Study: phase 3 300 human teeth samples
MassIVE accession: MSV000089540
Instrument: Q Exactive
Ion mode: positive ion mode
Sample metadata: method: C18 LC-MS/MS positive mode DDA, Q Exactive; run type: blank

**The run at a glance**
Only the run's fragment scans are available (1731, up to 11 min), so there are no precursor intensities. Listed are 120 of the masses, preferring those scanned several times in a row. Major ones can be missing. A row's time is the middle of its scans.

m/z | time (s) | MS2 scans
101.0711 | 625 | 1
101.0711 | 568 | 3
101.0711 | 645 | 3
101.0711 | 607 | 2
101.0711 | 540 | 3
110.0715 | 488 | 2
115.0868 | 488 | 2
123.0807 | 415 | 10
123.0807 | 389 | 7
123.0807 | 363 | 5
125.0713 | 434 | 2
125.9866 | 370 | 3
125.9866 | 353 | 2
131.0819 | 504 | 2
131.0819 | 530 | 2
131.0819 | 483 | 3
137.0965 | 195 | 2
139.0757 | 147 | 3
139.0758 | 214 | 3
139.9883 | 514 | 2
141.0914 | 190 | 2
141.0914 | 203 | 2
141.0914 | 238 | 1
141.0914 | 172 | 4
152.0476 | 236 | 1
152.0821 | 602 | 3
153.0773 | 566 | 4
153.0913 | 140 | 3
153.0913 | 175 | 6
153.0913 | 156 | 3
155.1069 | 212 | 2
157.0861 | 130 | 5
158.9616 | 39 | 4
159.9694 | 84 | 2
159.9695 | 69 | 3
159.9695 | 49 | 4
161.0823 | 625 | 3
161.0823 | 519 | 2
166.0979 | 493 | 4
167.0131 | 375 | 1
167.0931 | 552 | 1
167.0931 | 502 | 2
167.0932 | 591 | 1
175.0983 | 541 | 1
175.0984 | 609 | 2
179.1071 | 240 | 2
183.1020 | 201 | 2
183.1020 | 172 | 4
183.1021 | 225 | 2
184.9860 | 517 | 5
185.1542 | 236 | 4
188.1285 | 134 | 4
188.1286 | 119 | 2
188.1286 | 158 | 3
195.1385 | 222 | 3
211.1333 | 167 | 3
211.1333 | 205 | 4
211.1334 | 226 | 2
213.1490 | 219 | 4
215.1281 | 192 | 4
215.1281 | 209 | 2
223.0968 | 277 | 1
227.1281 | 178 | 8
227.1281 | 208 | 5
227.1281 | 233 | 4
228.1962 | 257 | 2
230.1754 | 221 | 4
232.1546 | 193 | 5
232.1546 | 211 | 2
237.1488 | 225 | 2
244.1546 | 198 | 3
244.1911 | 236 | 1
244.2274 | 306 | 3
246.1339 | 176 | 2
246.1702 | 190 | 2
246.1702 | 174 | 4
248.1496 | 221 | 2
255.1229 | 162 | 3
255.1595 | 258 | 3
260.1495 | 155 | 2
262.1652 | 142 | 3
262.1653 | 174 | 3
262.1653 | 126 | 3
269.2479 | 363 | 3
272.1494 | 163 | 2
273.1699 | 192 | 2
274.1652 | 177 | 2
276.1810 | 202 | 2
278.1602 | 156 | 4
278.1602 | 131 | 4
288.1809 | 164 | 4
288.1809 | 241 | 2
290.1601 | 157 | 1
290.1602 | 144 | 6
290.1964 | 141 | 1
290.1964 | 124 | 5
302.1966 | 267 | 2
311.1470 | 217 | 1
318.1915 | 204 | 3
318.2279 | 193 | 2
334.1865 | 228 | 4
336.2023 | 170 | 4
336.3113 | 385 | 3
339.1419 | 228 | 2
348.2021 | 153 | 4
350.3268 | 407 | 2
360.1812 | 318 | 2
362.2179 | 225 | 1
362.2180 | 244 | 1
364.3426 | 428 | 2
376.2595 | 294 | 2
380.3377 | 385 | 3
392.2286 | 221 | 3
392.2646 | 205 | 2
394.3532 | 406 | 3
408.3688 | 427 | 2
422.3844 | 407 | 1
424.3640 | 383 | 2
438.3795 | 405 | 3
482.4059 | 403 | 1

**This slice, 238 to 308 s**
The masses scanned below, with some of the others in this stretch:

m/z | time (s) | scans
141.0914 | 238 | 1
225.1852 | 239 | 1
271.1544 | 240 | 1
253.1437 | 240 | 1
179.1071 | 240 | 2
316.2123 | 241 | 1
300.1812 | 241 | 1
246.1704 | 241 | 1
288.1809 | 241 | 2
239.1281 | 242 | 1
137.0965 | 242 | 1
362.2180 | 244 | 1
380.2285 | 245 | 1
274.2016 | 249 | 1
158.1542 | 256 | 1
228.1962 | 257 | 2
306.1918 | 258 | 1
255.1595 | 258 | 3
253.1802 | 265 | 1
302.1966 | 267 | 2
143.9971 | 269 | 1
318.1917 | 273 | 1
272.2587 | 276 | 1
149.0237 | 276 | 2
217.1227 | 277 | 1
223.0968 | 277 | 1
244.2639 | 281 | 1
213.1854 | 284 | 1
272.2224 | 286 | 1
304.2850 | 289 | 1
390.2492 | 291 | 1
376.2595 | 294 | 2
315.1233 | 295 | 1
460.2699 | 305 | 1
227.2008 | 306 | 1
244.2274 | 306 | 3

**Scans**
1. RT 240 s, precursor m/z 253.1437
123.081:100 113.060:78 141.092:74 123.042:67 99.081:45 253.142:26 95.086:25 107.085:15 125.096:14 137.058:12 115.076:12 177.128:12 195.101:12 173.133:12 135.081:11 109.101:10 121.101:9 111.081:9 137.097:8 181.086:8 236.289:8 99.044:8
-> Peaks explained: 141.092 C8H13O2+, 113.060 C6H9O2+. The ion is C14H21O4+. (p = 0.99)

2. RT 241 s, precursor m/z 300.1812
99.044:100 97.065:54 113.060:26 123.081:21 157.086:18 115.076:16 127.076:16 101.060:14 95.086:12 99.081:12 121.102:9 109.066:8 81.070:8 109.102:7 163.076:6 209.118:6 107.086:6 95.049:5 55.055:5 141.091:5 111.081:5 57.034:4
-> The ion is C15H26NO5+. (p = 1.00)

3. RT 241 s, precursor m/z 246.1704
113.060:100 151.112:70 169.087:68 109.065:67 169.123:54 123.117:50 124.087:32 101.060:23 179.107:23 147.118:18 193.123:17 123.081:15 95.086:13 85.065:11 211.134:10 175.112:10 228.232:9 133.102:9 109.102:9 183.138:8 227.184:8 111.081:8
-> C12H24NO4+; most likely C12H20O4 as [M+NH4]+. No structure assigned. (p = 0.99)

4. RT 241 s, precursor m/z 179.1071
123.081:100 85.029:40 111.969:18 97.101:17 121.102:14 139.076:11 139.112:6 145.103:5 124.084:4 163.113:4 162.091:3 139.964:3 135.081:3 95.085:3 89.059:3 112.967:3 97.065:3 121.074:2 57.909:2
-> The ion is C11H15O2+. (p = 1.00)

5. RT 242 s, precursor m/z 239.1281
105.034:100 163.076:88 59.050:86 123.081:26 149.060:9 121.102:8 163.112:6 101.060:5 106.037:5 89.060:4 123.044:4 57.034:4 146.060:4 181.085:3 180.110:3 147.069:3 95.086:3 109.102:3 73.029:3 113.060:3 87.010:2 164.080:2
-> C13H19O4+; most likely C13H18O4 as [M+H]+. No structure assigned. (p = 0.93). Class: Benzene and substituted derivatives.
Ranked candidates for C13H18O4 [M+H]+: 1-(2-hydroxypropoxy)propan-2-yl benzoate, CC(O)COCC(C)OC(=O)c1ccccc1 13%; 2-(2-hydroxypropoxy)propyl benzoate, CC(O)COC(C)COC(=O)c1ccccc1 4%; 1-(1-hydroxypropan-2-yloxy)propan-2-yl benzoate, CC(CO)OCC(C)OC(=O)c1ccccc1 3%; something else 80%

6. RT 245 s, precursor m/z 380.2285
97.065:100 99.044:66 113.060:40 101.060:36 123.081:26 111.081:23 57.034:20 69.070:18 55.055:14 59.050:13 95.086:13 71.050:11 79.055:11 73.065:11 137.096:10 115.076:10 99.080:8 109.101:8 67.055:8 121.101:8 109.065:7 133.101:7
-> C17H34NO8+; most likely C17H30O8 as [M+NH4]+. No structure assigned. (p = 0.95)

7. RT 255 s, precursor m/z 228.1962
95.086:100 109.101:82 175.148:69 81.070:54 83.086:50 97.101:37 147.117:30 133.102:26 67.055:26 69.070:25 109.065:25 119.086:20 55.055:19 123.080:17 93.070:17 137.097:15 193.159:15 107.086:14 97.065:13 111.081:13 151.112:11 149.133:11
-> The ion is C13H26NO2+. (p = 1.00) Class: Fatty Acyls.

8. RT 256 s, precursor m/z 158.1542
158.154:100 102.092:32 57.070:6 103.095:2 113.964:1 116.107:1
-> C9H20NO+; most likely C9H19NO as [M+H]+. No structure assigned. (p = 0.98)

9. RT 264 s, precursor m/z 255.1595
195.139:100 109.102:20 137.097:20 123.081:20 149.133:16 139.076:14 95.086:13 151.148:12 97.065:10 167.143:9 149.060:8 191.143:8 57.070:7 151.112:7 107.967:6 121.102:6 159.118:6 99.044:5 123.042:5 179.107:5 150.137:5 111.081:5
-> Assigned ions: 195.139 C12H19O2+, 149.133 C11H17+, 137.097 C9H13O+, 109.102 C8H13+. C14H23O4+; most likely C14H22O4 as [M+H]+. No structure assigned. (p = 0.97)

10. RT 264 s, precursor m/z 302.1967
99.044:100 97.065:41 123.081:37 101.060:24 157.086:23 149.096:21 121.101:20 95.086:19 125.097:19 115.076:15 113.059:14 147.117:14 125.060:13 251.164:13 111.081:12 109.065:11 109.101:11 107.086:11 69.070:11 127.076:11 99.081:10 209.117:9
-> C15H28NO5+; most likely C15H24O5 as [M+NH4]+. No structure assigned. (p = 0.94)

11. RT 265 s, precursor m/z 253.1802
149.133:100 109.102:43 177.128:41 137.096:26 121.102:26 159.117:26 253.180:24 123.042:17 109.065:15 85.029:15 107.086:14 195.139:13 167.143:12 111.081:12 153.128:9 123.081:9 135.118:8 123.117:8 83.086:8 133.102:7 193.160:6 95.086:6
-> Fragment formulas: 177.128 C12H17O+, 149.133 C11H17+, 109.102 C8H13+. C15H25O3+; most likely C15H24O3 as [M+H]+. No structure assigned. (p = 0.88)

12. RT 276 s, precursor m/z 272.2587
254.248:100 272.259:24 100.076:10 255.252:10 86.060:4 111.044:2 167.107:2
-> C16H34NO2+; most likely C16H33NO2 as [M+H]+. No structure assigned. (p = 0.81).
Ranked candidates for C16H33NO2 [M+H]+: CCCCCCCCCCCCN1CCOC(O)C1 (in silico) 11%; something else 89%

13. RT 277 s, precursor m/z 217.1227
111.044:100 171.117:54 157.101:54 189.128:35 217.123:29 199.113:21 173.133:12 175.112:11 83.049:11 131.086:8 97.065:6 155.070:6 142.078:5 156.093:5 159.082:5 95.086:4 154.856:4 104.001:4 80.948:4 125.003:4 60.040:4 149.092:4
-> The ion is C14H17O2+. (p = 1.00)

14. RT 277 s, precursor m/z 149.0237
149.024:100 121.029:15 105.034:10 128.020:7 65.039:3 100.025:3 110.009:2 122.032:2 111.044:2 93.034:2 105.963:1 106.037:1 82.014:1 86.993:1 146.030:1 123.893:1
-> Assigned ions: 121.029 C7H5O2+, 105.034 C7H5O+, 93.034 C6H5O+, 65.039 C5H5+. The ion is C8H5O3+. (p = 1.00)

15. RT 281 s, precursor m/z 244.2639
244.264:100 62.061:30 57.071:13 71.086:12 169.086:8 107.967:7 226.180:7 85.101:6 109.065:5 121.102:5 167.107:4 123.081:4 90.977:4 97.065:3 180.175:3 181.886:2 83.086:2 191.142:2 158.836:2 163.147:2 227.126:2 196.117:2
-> C15H34NO+; most likely C15H33NO as [M+H]+. No structure assigned. (p = 0.97). Class: Organonitrogen compounds.
Ranked candidates for C15H33NO [M+H]+: 2-(tridecan-2-ylamino)ethanol, CCCCCCCCCCCC(C)NCCO 48%; something else 52%

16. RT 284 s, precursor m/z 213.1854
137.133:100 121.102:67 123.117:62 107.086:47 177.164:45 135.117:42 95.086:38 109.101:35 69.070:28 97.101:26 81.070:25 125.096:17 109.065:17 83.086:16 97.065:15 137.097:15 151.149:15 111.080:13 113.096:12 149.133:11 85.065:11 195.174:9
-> C13H25O2+; most likely C13H24O2 as [M+H]+. No structure assigned. (p = 0.98)

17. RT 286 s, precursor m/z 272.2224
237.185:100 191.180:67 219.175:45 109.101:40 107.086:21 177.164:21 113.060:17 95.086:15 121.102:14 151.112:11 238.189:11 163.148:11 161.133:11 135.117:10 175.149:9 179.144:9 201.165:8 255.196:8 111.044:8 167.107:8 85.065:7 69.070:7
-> Assigned ions: 237.185 C15H25O2+, 191.180 C14H23+. C15H30NO3+; most likely C15H26O3 as [M+NH4]+. No structure assigned. (p = 0.98)

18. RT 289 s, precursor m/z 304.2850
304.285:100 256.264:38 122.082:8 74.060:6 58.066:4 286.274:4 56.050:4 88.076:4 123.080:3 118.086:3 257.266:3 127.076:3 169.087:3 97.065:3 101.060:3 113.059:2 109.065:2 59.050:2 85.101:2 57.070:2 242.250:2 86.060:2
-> The ion is C17H38NO3+. (p = 0.98) Class: Organonitrogen compounds.

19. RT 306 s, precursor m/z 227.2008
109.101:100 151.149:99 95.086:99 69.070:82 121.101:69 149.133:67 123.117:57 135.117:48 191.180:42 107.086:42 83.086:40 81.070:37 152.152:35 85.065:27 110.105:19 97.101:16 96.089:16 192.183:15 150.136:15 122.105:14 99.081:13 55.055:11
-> C14H27O2+; most likely C14H26O2 as [M+H]+. No structure assigned. (p = 0.94)

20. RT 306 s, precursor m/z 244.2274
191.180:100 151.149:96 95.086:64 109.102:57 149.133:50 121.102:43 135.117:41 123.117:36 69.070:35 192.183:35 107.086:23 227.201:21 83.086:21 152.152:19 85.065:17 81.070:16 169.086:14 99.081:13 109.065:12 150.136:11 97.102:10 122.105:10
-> Elutes with scan 19, and the two masses fit one molecule, C14H26O2, as [M+H]+ there and [M+NH4]+ here. The ion is then C14H30NO2+.

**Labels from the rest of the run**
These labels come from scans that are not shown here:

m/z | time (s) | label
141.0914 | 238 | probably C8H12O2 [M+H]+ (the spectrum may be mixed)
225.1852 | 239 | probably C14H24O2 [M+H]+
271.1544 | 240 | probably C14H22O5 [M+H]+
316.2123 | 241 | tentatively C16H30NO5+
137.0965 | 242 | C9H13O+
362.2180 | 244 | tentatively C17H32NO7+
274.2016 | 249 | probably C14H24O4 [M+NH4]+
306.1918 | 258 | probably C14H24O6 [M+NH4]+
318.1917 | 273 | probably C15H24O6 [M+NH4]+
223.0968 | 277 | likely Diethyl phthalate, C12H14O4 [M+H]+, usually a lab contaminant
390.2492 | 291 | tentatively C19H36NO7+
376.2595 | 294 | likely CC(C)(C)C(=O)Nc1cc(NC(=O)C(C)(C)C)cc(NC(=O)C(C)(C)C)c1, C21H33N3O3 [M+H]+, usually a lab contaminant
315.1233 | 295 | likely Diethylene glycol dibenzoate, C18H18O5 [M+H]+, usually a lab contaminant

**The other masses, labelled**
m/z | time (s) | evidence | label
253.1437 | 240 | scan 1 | C14H21O4+
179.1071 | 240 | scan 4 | C11H15O2+
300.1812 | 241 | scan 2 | C15H26NO5+
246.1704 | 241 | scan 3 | probably C12H20O4 [M+NH4]+
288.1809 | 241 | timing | probably [M+NH4]+ of the molecule that gives 271.1544 (C14H22O5)
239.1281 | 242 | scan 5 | probably C13H18O4 [M+H]+
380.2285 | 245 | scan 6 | probably C17H30O8 [M+NH4]+
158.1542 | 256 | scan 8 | probably C9H19NO [M+H]+
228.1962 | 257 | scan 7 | C13H26NO2+
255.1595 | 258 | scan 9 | probably C14H22O4 [M+H]+
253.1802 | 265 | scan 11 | probably C15H24O3 [M+H]+
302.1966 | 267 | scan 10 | probably C15H24O5 [M+NH4]+
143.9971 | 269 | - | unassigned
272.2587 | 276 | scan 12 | probably C16H33NO2 [M+H]+
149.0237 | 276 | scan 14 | C8H5O3+
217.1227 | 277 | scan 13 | C14H17O2+
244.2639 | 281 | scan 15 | probably C15H33NO [M+H]+
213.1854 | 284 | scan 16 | probably C13H24O2 [M+H]+
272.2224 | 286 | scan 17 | probably C15H26O3 [M+NH4]+
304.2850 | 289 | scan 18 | C17H38NO3+
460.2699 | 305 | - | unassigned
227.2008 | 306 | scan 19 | probably C14H26O2 [M+H]+
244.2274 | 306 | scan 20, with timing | probably [M+NH4]+ of the molecule that gives 227.2008 (C14H26O2)

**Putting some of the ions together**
- At 240 s, 2 masses probably come from one molecule, C14H22O5: 271.1544 [M+H]+ and 288.1809 [M+NH4]+.
- At 306 s, 2 masses probably come from one molecule, C14H26O2: 227.2008 [M+H]+ and 244.2274 [M+NH4]+.